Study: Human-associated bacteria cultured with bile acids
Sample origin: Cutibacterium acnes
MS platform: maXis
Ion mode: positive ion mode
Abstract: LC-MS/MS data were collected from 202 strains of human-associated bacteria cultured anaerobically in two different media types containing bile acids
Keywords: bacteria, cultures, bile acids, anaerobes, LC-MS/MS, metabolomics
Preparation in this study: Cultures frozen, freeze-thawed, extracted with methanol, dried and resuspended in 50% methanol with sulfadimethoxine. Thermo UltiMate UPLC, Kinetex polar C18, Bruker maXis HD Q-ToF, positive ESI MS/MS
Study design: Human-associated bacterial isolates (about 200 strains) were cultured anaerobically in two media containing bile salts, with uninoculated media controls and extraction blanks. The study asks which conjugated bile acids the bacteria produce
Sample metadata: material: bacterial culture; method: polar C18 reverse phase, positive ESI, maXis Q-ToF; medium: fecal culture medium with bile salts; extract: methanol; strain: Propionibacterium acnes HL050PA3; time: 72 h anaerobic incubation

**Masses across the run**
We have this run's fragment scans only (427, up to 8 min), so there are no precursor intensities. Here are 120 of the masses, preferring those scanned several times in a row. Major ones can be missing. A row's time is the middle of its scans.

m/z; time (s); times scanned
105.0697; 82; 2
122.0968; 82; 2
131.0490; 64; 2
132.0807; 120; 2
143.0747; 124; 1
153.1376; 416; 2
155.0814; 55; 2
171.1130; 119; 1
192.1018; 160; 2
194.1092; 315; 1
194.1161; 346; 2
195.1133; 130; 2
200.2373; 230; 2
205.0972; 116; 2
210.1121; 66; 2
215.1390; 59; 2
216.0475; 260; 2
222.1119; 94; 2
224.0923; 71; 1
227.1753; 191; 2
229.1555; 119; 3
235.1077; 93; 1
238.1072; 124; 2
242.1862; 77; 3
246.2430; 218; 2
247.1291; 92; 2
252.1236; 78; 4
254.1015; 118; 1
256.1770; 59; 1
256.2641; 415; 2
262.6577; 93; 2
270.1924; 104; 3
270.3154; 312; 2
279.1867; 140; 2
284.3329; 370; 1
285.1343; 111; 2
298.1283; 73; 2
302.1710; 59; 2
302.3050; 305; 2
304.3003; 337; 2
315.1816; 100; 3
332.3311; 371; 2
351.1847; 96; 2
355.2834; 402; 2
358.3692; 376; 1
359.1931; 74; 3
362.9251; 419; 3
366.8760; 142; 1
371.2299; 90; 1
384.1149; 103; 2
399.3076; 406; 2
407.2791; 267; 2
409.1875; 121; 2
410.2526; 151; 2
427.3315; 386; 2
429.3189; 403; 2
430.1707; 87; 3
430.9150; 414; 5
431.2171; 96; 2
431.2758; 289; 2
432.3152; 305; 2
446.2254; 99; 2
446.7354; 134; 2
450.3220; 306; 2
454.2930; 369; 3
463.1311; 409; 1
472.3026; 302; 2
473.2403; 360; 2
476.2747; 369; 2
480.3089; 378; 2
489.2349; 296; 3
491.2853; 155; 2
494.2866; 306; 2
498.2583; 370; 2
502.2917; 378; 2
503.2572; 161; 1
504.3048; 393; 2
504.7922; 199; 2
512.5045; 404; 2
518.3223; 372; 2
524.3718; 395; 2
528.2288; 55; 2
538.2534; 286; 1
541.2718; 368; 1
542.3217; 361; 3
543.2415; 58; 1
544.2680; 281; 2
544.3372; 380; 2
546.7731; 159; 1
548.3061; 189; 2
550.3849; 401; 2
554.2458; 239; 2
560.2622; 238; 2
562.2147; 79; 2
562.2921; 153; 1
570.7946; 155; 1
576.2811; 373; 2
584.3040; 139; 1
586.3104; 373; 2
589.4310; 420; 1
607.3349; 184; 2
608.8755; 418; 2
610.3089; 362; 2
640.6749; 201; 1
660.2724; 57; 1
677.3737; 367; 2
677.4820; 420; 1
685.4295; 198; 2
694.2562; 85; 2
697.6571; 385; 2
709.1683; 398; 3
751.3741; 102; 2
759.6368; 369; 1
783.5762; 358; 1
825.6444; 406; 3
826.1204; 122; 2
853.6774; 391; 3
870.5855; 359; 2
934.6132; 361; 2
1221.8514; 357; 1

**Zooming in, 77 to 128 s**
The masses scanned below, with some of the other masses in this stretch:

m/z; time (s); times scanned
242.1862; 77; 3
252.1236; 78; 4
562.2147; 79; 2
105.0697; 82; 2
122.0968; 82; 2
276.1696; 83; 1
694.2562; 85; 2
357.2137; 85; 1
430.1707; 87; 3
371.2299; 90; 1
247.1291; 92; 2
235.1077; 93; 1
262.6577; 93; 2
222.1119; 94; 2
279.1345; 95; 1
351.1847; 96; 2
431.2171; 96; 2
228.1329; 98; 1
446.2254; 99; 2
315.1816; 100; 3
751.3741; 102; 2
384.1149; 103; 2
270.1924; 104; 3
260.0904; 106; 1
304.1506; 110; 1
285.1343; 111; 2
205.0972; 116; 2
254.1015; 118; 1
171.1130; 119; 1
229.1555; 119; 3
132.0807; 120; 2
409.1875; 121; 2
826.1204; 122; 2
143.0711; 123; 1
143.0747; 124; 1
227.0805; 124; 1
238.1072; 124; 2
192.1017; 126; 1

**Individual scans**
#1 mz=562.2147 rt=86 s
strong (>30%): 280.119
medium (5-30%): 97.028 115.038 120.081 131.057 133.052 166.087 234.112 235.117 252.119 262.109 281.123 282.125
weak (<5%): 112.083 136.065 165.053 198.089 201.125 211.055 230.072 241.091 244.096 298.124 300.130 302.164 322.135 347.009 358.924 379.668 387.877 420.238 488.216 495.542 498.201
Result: Tentative composition C24H36NO14+. A better scan would help confirm this. (p = 0.71).
Assigned peaks:
280.119 C14H18NO5+
244.096 C14H14NO3+
234.112 C13H16NO3+
166.087 C9H12NO2+
120.081 C8H10N+
115.038 C5H7O3+
97.028 C5H5O2+

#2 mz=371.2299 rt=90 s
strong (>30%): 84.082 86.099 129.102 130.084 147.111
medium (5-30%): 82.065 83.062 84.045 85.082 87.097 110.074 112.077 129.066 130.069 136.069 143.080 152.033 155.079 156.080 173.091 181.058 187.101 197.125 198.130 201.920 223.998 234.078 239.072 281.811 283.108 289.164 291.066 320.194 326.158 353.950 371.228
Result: Composition C17H31N4O5+; not identified further. A better scan would help confirm this.

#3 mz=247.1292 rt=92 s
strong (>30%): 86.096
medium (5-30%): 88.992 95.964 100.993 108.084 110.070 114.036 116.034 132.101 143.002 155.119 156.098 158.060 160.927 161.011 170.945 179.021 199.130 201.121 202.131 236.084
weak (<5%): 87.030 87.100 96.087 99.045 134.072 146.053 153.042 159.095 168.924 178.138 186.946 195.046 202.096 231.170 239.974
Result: Tentative composition C10H19N2O5+. (p = 0.56). Likely class: Carboxylic acids and derivatives.
Assigned peaks:
158.060 C10H8NO+
132.101 C6H14NO2+
116.034 C4H6NO3+
86.096 C5H12N+

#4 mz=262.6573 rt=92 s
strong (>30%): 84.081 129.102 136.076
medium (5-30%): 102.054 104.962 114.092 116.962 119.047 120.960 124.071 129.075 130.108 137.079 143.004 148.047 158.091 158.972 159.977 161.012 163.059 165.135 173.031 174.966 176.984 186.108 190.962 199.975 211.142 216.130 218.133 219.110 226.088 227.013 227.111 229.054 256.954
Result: Unknown.

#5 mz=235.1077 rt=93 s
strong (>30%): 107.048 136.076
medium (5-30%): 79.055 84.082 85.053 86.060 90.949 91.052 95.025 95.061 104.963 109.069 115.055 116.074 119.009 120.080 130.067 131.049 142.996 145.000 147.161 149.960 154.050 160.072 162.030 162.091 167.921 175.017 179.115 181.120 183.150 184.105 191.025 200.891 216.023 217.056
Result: C12H15N2O3+; most likely C12H14N2O3 as [M+H]+. No structure assigned. (p = 0.75).
Assigned peaks:
162.091 C10H12NO+
154.050 C7H8NO3+
136.076 C8H10NO+
131.049 C9H7O+
120.080 C8H10N+
115.055 C9H7+
107.048 C7H7O+
95.061 C5H7N2+
95.025 C4H3N2O+
86.060 C4H8NO+
Ranked candidates for C12H14N2O3 [M+H]+:
0.34 cyclo(L-Tyr-Ala), CC1NC(=O)C(Cc2ccc(O)cc2)NC1=O
0.04 1-[(4-hydroxyphenyl)methyl]-3-methylpiperazine-2,5-dione, CC1NC(=O)CN(Cc2ccc(O)cc2)C1=O
0.03 CC1(CCc2ccc(O)cc2)NC(=O)NC1=O
0.59 none of these

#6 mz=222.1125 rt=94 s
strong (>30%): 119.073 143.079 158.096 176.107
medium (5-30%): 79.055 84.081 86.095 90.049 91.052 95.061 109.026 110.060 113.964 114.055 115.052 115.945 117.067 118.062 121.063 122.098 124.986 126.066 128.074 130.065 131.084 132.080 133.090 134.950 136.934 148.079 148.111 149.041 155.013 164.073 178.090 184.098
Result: C12H16NO3+; most likely C12H15NO3 as [M+H]+. No structure assigned. (p = 0.81).
Assigned peaks:
176.107 C11H14NO+
158.096 C11H12N+
148.111 C10H14N+
132.080 C9H10N+
130.065 C9H8N+
119.073 C8H9N+•
114.055 C5H8NO2+
110.060 C6H8NO+
84.081 C5H10N+
79.055 C6H7+

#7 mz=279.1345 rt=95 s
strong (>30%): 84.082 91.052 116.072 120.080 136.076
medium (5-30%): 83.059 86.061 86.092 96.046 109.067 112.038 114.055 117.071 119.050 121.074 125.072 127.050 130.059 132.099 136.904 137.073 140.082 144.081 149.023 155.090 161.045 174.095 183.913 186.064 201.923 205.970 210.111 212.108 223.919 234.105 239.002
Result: C14H19N2O4+; most likely C14H18N2O4 as [M+H]+. No structure assigned.

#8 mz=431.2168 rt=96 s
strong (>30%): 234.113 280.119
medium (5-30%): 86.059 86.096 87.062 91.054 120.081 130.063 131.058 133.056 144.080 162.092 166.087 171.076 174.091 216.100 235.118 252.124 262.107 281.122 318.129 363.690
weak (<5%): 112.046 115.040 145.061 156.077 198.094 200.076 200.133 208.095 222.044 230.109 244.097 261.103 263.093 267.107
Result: Fragments with one fitting formula: 171.076 C7H11N2O3+, 120.081 C8H10N+, 91.054 C7H7+, 86.096 C5H12N+, 86.059 C4H8NO+.

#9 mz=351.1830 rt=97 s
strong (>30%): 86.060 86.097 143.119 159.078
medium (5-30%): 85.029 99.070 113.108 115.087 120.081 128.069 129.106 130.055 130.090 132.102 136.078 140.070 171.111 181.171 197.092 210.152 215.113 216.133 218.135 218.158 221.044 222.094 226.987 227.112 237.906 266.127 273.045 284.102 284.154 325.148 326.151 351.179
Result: Tentative composition C19H28ClN2O2+. A better scan would help confirm this.

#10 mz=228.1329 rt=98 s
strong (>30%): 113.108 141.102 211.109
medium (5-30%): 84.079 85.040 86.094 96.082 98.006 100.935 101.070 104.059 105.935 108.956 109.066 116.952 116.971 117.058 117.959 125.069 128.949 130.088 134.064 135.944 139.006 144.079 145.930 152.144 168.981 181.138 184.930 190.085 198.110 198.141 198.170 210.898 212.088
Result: C10H18N3O3+; most likely C10H17N3O3 as [M+H]+. No structure assigned. (p = 0.89). Likely class: Carboxylic acids and derivatives. A better scan would help confirm this.
Assigned peaks:
211.109 C10H15N2O3+
141.102 C7H13N2O+
113.108 C6H13N2+
109.066 C7H9O+
101.070 C4H9N2O+
85.040 C3H5N2O+
Ranked candidates for C10H17N3O3 [M+H]+:
0.12 CC(C)CC1NC(=O)C(CC(N)=O)NC1=O
0.12 Cordycedipeptide A, CCC(C)C1NC(=O)C(CC(N)=O)NC1=O
0.76 none of these

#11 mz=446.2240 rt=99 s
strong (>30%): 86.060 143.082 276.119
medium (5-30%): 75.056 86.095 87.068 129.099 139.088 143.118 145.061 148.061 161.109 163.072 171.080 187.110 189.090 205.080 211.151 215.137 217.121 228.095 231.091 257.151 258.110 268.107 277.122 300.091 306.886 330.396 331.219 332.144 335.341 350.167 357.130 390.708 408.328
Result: C18H32N5O8+; most likely C18H31N5O8 as [M+H]+. No structure assigned. A better scan would help confirm this. (p = 0.93).
Assigned peaks:
357.130 C15H21N2O8+
350.167 C12H24N5O7+
332.144 C13H22N3O7+
276.119 C10H18N3O6+
268.107 C15H14N3O2+
258.110 C12H18O6+•
231.091 C16H11N2+
217.121 C12H15N3O+•
189.090 C12H13O2+
171.080 C12H11O+
145.061 C5H9N2O3+
143.118 C7H15N2O+
143.082 C6H11N2O2+
86.060 C4H8NO+
75.056 C2H7N2O+
Ranked candidates for C18H31N5O8 [M+H]+:
0.07 CC(C)CC(NC(=O)CN)C(=O)N1CC(O)CC1C(=O)NCC(=O)NC(CO)C(=O)O (in silico)
0.03 CCC(C)C(NC(=O)CN)C(=O)N1CC(O)CC1C(=O)NCC(=O)NC(CO)C(=O)O (in silico)
0.90 none of these

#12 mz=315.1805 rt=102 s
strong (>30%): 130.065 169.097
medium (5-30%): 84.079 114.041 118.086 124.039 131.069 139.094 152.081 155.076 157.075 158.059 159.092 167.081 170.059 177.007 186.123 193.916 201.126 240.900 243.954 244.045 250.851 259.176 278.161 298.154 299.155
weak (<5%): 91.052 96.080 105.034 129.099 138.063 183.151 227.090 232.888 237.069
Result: Tentative composition C17H23N4O2+. A better scan would help confirm this. (p = 0.71).
Assigned peaks:
298.154 C17H20N3O2+
201.126 C14H17O+
186.123 C8H16N3O2+
170.059 C11H8NO+
169.097 C8H13N2O2+
167.081 C8H11N2O2+
159.092 C10H11N2+
152.081 C7H10N3O+
130.065 C9H8N+
124.039 C6H6NO2+
118.086 C5H12NO2+
96.080 C6H10N+

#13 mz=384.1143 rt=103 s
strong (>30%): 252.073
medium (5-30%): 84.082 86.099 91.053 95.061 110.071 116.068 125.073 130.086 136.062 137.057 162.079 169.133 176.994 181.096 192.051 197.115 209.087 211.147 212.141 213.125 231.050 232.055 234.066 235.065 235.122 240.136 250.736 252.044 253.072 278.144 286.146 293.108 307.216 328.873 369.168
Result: [M+H]+ of C14H17N5O8, probably S-N6-succinyladenosine, O=C(O)CC(Nc1ncnc2c1ncn2C1OC(CO)C(O)C1O)C(=O)O. (p = 0.81).
Assigned peaks:
253.072 C13H9N4O2+
252.073 C9H10N5O4+
232.055 C7H10N3O6+
231.050 C9H11O7+
213.125 C13H15N3+•
192.051 C7H6N5O2+
136.062 C5H6N5+ protonated adenine
130.086 C6H12NO2+
110.071 C5H8N3+
95.061 C5H7N2+
Ranked candidates for C14H17N5O8 [M+H]+:
0.81 S-N6-succinyladenosine, O=C(O)CC(Nc1ncnc2c1ncn2C1OC(CO)C(O)C1O)C(=O)O
0.19 none of these

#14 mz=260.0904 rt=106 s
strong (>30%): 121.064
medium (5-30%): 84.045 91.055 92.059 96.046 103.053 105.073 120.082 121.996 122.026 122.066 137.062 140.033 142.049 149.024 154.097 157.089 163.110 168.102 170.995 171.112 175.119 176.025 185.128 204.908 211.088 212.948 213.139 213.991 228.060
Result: Tentative composition C14H14NO4+. A better scan would help confirm this. (p = 0.87).
Assigned peaks:
149.024 C8H5O3+
140.033 C6H6NO3+
121.064 C8H9O+
84.045 C4H6NO+

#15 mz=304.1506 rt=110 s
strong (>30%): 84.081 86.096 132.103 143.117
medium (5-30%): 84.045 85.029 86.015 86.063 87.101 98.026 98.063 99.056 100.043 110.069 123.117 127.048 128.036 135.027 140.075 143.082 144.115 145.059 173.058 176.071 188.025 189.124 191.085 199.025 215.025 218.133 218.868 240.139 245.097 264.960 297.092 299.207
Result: Tentative composition C12H22N3O6+. (p = 0.63).
Assigned peaks:
189.124 C8H17N2O3+
176.071 C10H10NO2+
173.058 C9H7N3O+•
143.117 C7H15N2O+
143.082 C6H11N2O2+
123.117 C9H15+
99.056 C4H7N2O+
86.096 C5H12N+
85.029 C4H5O2+
84.081 C5H10N+
84.045 C4H6NO+
Ranked candidates for C12H21N3O6 [M+H]+:
0.21 Gly-Asp-Leu, CC(C)CC(NC(=O)C(CC(=O)O)NC(=O)CN)C(=O)O
0.09 Asp-Gly-Leu, CC(C)CC(NC(=O)CNC(=O)C(N)CC(=O)O)C(=O)O
0.08 Asp-Gly-Ile, CCC(C)C(NC(=O)CNC(=O)C(N)CC(=O)O)C(=O)O
0.62 none of these

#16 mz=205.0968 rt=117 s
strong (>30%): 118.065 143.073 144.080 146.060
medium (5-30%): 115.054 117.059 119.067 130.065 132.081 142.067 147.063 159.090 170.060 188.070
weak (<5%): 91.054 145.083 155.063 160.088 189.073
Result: Putatively Tryptophan (C11H12N2O2, [M+H]+): NC(Cc1c[nH]c2ccccc12)C(=O)O. (Indoles and derivatives).
Assigned peaks:
188.070 C11H10NO2+
170.060 C11H8NO+
146.060 C9H8NO+
144.080 C10H10N+
143.073 C10H9N+•
132.081 C9H10N+
130.065 C9H8N+ indolylmethyl (quinolinium)
118.065 C8H8N+
115.054 C9H7+
91.054 C7H7+

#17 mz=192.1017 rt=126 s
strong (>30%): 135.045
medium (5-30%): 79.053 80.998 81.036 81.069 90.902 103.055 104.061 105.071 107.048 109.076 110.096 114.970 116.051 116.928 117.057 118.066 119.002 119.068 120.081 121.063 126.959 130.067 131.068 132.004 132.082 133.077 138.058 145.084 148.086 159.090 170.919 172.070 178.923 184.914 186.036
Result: Composition C11H14NO2+; not identified further. (p = 0.91).
Assigned peaks:
135.045 C8H7O2+
120.081 C8H10N+
118.066 C8H8N+
117.057 C8H7N+•
110.096 C7H12N+
107.048 C7H7O+
81.069 C6H9+

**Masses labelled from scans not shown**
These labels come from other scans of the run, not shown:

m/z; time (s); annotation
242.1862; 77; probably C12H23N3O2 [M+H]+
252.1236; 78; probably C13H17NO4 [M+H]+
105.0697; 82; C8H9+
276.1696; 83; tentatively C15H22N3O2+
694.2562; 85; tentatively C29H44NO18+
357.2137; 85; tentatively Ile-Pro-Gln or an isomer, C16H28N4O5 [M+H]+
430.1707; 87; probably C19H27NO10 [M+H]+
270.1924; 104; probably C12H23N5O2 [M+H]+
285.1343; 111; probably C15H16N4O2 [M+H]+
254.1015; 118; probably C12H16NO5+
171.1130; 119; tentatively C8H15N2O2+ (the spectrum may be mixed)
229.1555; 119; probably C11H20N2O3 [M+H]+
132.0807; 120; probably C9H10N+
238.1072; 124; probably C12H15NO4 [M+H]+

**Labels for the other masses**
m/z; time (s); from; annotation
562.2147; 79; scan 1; tentatively C24H36NO14+
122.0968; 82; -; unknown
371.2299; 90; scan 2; probably C17H31N4O5+
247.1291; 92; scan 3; tentatively C10H19N2O5+
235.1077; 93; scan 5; probably C12H14N2O3 [M+H]+
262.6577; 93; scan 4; unknown
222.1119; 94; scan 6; probably C12H15NO3 [M+H]+
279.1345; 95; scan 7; probably C14H18N2O4 [M+H]+
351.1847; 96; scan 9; tentatively C19H28ClN2O2+
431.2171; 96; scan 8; unknown
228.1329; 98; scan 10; probably C10H17N3O3 [M+H]+
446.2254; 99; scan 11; probably C18H31N5O8 [M+H]+
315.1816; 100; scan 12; tentatively C17H23N4O2+
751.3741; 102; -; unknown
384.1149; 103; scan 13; likely S-N6-succinyladenosine, C14H17N5O8 [M+H]+
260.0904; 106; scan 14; tentatively C14H14NO4+
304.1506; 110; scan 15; tentatively C12H22N3O6+
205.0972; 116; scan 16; putatively Tryptophan, C11H12N2O2 [M+H]+
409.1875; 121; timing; probably [2M+H]+ of the molecule that gives 205.0972 (putatively Tryptophan)
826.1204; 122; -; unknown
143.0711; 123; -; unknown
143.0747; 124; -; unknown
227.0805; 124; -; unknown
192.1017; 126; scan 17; C11H14NO2+

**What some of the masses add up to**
- At 116 s, 2 masses probably come from one molecule, putatively Tryptophan (C11H12N2O2): 205.0972 [M+H]+ and 409.1875 [2M+H]+.